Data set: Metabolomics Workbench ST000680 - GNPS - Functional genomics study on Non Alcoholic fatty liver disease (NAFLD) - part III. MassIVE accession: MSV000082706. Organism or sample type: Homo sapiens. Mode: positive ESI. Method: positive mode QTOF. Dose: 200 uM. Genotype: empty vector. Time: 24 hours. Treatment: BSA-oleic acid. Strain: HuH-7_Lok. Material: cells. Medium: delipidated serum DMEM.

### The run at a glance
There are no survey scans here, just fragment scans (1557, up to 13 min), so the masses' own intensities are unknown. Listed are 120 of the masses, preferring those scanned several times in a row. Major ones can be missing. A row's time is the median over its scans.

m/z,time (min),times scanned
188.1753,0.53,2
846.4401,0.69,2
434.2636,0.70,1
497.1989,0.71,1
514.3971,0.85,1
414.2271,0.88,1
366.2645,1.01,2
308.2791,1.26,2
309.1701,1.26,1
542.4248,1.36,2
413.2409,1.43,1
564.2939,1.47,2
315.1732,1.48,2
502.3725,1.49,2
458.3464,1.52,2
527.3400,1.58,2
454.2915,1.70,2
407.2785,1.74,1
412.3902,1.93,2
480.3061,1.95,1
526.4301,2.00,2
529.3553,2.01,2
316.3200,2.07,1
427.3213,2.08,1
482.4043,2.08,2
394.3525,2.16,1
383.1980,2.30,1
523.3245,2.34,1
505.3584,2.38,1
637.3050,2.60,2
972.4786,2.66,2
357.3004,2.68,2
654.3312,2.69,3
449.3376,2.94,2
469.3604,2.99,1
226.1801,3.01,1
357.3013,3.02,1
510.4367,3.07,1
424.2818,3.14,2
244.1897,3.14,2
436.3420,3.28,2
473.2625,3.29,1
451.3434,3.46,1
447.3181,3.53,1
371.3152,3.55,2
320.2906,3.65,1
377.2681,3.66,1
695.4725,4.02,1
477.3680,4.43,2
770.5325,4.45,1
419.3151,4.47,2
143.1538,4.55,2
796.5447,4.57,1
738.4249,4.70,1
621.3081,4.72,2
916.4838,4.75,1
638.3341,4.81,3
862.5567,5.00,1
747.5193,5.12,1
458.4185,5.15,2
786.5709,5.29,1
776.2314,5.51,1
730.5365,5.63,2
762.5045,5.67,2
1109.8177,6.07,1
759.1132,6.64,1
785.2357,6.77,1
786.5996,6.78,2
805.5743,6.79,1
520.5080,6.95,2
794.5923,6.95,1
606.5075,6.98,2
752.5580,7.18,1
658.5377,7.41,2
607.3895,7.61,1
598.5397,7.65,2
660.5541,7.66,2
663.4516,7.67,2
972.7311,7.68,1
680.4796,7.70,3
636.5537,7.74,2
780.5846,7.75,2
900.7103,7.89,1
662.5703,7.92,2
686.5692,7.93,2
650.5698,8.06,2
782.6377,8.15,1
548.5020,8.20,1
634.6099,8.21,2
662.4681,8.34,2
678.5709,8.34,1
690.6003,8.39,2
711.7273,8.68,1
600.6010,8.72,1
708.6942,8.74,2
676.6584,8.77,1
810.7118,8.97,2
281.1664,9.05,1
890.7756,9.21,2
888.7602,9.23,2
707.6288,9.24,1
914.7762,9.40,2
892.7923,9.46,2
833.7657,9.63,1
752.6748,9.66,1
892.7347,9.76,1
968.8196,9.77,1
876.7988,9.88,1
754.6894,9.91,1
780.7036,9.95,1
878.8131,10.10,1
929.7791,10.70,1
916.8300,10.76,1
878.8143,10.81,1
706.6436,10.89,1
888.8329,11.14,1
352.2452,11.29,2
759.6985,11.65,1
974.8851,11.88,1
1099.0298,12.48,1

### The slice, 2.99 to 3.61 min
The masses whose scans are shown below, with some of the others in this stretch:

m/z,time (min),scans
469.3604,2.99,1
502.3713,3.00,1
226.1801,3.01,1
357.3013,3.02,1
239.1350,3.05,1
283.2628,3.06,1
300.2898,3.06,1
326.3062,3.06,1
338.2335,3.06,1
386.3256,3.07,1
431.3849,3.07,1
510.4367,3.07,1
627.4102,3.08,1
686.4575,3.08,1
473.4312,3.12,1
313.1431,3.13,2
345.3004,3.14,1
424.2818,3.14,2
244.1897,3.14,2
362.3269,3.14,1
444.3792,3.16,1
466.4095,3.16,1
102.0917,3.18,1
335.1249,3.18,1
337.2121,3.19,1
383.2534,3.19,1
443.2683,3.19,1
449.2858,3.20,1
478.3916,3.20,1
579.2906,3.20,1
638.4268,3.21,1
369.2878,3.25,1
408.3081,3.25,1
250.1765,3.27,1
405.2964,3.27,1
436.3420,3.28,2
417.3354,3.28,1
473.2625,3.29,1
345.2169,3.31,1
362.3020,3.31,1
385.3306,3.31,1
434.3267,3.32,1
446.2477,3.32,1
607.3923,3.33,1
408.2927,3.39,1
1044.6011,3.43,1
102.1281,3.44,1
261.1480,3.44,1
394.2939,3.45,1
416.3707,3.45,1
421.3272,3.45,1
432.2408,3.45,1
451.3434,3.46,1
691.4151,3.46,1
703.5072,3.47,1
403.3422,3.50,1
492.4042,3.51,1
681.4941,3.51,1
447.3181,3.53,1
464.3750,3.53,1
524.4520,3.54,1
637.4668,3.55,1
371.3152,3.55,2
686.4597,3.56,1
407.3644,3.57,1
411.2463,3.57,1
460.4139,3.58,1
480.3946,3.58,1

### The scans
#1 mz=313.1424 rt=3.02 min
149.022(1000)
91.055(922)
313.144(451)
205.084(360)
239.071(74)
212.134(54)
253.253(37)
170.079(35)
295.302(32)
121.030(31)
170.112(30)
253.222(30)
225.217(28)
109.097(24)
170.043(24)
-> [M+H]+ of C19H20O4; a weak lead is Benzyl butyl phthalate, CCCCOC(=O)c1ccccc1C(=O)OCc1ccccc1 or something close to it. The call may need more than this one scan. Confidence 0.53.
Fragment ions:
  313.144 = precursor
  239.071 = C15H11O3+ (C4H10O lost)
  149.022 = C8H5O3+ (C11H16O lost)
  91.055 = C7H7+

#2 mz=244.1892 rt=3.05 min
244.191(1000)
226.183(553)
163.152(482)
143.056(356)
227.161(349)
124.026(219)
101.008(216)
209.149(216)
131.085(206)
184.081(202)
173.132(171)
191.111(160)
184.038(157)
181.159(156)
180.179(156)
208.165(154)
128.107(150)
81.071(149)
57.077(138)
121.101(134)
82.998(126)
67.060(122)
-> Ion formula C13H26NO3+; adduct and structure open. This scan alone may not settle the call. Much of the strong signal is not assigned to this ion.

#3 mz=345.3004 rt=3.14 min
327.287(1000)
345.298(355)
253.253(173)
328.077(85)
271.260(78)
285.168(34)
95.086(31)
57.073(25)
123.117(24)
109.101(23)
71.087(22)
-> Tentative composition C20H41O4+. This scan alone may not settle the call.

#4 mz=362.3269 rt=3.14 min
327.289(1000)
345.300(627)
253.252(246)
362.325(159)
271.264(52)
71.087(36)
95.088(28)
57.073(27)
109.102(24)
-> Likely the lipid MG 17:0 (C20H40O4, [M+NH4]+). Confidence 0.83.
Fragment ions:
  362.325 = precursor
  345.300 = C20H41O4+ (NH3 lost)
  327.289 = C20H39O3+ (H2O + NH3 lost)
  271.264 = C17H35O2+ (C3H9NO2 lost)
  253.252 = C17H33O+

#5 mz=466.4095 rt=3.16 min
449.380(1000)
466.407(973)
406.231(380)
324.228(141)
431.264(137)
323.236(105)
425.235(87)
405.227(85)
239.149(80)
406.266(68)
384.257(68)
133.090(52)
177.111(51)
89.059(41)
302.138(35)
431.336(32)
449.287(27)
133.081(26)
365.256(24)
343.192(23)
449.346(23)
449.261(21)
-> Ion formula C25H56NO6+; adduct and structure open. This scan alone may not settle the call.

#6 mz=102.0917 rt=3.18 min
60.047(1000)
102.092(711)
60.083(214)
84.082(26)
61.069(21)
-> Tentative composition C5H12NO+.

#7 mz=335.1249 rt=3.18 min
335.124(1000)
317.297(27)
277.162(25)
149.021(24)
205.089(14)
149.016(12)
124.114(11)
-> Ion formula C19H20NaO4+; adduct and structure open. This ion alone may not settle the call.

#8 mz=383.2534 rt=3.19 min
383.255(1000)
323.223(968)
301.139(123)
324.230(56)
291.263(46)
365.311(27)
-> Comes out with scan 4, and the two masses fit one molecule, C20H40O4, as [M+NH4]+ there and [M+K]+ here. That would make the ion C20H40KO4+.

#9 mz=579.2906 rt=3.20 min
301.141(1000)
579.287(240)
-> Tentative composition C32H44NaO8+. Confidence 0.74.
Fragment ions:
  579.287 = precursor
  301.141 = C16H22NaO4+

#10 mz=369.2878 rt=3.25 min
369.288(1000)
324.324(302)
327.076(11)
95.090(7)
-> Tentative composition C20H43NaO2P+. This ion alone may not settle the call.

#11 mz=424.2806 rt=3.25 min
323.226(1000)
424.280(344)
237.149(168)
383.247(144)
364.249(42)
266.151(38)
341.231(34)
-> Tentative formulas, best first: C27H38NO3+, score 0.15.

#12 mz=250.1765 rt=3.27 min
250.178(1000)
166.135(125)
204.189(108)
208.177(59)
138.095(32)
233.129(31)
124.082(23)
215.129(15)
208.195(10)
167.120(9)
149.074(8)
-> Ion formula C13H25NNaO2+; adduct and structure open. This ion alone may not settle the call.

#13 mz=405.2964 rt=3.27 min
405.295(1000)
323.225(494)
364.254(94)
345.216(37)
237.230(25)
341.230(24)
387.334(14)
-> Tentative composition C23H42NaO4+. This ion alone may not settle the call.

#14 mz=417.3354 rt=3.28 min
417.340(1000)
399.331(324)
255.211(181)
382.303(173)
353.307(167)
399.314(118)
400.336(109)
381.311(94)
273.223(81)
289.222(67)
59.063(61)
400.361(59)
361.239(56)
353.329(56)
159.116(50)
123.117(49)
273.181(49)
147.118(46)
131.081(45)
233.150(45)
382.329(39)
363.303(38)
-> Mass differences fit 3 H2O to 363.303. By mass alone: 159.116 C12H15+, 147.118 C11H15+, 131.081 C5H11N2O2+, 123.117 C9H15+.

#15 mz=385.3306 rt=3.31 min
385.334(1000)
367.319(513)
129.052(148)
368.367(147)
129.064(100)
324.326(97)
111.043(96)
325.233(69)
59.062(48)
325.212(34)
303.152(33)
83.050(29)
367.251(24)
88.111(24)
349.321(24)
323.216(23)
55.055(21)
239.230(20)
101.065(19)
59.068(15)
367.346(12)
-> Mass differences fit H2O to 367.319. Tentative formulas, best first: C23H45O4+, score 0.84. The first would be C23H44O4 as [M+H]+. If C23H45O4+: assigned ions: 367.319 C23H43O3+, 111.043 C6H7O2+, 83.050 C5H7O+, 55.055 C4H7+.

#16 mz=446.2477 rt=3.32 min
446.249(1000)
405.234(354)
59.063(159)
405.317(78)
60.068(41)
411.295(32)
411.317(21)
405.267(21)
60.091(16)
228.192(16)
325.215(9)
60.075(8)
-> Tentative composition C24H41KNO2S+. This ion alone may not settle the call.

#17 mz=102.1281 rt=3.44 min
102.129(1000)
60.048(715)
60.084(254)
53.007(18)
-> Tentative composition C6H16N+.

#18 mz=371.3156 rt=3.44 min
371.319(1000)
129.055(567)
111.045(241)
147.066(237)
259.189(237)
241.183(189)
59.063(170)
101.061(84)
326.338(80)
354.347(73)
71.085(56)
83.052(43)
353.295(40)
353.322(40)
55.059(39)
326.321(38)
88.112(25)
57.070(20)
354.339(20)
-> By mass alone: 129.055 C6H9O3+, 111.045 C6H7O2+, 101.061 C5H9O2+, 71.085 C5H11+.

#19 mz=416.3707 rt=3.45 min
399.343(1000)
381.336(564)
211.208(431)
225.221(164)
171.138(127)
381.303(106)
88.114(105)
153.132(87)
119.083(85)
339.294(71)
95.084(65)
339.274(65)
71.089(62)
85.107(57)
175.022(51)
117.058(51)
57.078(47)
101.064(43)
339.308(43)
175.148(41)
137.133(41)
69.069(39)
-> Mass differences fit NH3 to 399.343, H2O + NH3 to 381.336. By mass alone: 171.138 C10H19O2+.

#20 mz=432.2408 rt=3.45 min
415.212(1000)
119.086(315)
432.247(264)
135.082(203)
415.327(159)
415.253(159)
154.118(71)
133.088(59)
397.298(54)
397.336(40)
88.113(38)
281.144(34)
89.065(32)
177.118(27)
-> By mass alone: 119.086 C9H11+. Tentative formulas, best first: C21H38NO6S+, score 0.23.

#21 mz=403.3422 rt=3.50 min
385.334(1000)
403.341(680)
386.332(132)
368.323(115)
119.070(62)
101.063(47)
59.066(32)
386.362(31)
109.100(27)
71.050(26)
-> Ion formula C23H47O5+; adduct and structure open. This scan alone may not settle the call.

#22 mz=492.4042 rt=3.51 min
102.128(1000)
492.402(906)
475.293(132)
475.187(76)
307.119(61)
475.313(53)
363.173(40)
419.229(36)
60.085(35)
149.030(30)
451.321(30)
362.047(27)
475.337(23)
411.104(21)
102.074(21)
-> Tentative composition C30H54NO4+. This scan alone may not settle the call. Confidence 0.80.

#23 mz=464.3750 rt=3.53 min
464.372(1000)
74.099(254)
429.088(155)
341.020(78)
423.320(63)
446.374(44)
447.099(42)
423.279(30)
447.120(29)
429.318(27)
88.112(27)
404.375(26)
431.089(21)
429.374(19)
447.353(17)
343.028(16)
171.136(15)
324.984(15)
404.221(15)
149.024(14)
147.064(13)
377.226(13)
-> Tentative composition C28H50NO4+. This scan alone may not settle the call.

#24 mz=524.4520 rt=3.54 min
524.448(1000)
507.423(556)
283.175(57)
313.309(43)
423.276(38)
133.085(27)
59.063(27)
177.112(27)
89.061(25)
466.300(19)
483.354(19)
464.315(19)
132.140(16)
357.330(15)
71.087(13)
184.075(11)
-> C28H62NO7+; most likely C28H58O7 as [M+NH4]+. No structure assigned. This scan alone may not settle the call. Confidence 0.88.
Fragment ions:
  524.448 = precursor
  507.423 = C28H59O7+ (NH3 lost)
  283.175 = C12H27O7+
Chance of each structure for C28H58O7 [M+NH4]+:
  0.44 CCCCCCCCCCCCCCCCOCCOCCOCCOCCOCCOCCO
  0.56 not listed

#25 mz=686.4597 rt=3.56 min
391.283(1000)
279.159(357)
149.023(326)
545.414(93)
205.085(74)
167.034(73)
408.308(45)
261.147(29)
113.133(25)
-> Tentative composition C40H64NO8+. This ion alone may not settle the call. Confidence 0.81.
Fragment ions:
  391.283 = C24H39O4+
  279.159 = C16H23O4+
  205.085 = C12H13O3+
  167.034 = C8H7O4+
  149.023 = C8H5O3+

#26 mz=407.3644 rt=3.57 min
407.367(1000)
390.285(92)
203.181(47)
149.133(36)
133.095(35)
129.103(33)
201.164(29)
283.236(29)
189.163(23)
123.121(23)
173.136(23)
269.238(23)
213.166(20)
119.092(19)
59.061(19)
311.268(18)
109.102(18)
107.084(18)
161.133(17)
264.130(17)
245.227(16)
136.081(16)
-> By mass alone: 161.133 C12H17+, 129.103 C6H13N2O+, 109.102 C8H13+.

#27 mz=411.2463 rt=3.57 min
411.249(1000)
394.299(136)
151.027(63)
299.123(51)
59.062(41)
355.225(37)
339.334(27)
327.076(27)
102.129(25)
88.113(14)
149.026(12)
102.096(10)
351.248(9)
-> Tentative composition C24H36NaO4+. This ion alone may not settle the call.

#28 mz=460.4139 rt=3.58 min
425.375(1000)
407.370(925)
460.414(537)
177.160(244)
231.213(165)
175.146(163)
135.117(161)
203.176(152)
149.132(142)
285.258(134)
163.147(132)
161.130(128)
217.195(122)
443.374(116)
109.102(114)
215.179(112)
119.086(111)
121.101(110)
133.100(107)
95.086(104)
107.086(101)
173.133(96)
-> C30H54NO2+; most likely C30H50O2 as [M+NH4]+. No structure assigned. Confidence 0.93. Class: Prenol lipids.
Fragment ions:
  460.414 = precursor
  425.375 = C30H49O+ (H2O + NH3 lost)
  285.258 = C21H33+ (C9H21NO2 lost)
  217.195 = C16H25+
  215.179 = C16H23+
  173.133 = C13H17+
  163.147 = C12H19+
  149.132 = C11H17+
  135.117 = C10H15+
  121.101 = C9H13+
  119.086 = C9H11+
  107.086 = C8H11+
  95.086 = C7H11+
Chance of each structure for C30H50O2 [M+NH4]+:
  0.15 diepoxysqualene, CC(=CCCC=C(C)CCC=C(C)CCC1OC1(C)C)CCC=C(C)CCC1OC1(C)C
  0.04 CC(=CCCC=C(C)CCC1OC1(C)C)CCC=C(C)CCC=C(C)CCC1OC1(C)C
  0.03 Lup-20(29)-ene-2alpha,3beta-diol, C=C(C)C1CCC2(C)CCC3(C)C(CCC4C5(C)CC(O)C(O)C(C)(C)C5CCC43C)C12
  0.78 not listed

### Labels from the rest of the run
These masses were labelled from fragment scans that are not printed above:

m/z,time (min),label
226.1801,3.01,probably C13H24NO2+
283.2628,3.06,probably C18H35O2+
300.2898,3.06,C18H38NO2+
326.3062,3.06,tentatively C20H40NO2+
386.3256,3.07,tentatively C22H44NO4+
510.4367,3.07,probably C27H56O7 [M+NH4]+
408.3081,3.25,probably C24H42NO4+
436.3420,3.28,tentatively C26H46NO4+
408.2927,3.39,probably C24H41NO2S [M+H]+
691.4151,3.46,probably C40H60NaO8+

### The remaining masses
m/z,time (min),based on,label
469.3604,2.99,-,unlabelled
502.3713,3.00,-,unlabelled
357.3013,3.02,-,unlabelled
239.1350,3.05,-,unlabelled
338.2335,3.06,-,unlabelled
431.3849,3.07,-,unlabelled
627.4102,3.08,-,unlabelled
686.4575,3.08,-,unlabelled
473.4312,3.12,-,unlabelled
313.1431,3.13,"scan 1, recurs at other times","tentatively Benzyl butyl phthalate or an isomer, C19H20O4 [M+H]+, usually a lab contaminant (perhaps background, or a peak's tail)"
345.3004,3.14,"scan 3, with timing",probably [M+H]+ of the molecule that gives 362.3269 (likely MG 17:0)
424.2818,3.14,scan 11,unlabelled
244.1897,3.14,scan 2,probably C13H26NO3+ (the spectrum may be mixed)
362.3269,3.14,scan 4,"likely MG 17:0, C20H40O4 [M+NH4]+"
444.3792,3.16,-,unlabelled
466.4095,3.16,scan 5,probably C25H56NO6+
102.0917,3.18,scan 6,tentatively C5H12NO+
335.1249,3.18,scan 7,probably C19H20NaO4+
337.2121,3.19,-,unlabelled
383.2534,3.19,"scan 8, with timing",probably [M+K]+ of the molecule that gives 362.3269 (likely MG 17:0)
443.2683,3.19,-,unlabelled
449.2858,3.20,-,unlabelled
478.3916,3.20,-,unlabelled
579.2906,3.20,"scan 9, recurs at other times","tentatively C32H44NaO8+ (perhaps background, or a peak's tail)"
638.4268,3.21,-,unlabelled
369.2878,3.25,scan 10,tentatively C20H43NaO2P+
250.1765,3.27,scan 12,probably C13H25NNaO2+
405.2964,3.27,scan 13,tentatively C23H42NaO4+
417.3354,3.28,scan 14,unlabelled
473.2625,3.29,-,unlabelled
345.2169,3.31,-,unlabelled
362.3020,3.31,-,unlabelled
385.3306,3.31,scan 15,unlabelled
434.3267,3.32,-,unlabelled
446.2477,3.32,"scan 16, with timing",probably [M+K]+ of the molecule that gives 408.2927 (C24H41NO2S)
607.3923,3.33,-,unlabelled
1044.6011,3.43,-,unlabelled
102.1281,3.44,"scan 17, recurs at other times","tentatively C6H16N+ (perhaps background, or a peak's tail)"
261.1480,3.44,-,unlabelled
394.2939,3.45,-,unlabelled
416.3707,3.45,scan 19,unlabelled
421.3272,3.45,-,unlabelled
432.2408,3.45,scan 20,unlabelled
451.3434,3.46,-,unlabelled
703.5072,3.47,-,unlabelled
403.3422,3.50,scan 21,probably C23H47O5+
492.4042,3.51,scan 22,tentatively C30H54NO4+
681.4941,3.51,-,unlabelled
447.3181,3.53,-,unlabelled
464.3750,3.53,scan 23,tentatively C28H50NO4+
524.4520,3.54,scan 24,probably C28H58O7 [M+NH4]+
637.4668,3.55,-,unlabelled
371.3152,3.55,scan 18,unlabelled
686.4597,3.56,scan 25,tentatively C40H64NO8+
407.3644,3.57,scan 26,unlabelled
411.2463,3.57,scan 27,tentatively C24H36NaO4+
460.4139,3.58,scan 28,probably C30H50O2 [M+NH4]+
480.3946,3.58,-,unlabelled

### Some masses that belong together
- At 3.14 min, 3 masses probably come from one molecule, likely MG 17:0 (C20H40O4): 362.3269 [M+NH4]+, 345.3004 [M+H]+ and 383.2534 [M+K]+.
- At 3.39 min, 2 masses probably come from one molecule, C24H41NO2S: 408.2927 [M+H]+ and 446.2477 [M+K]+.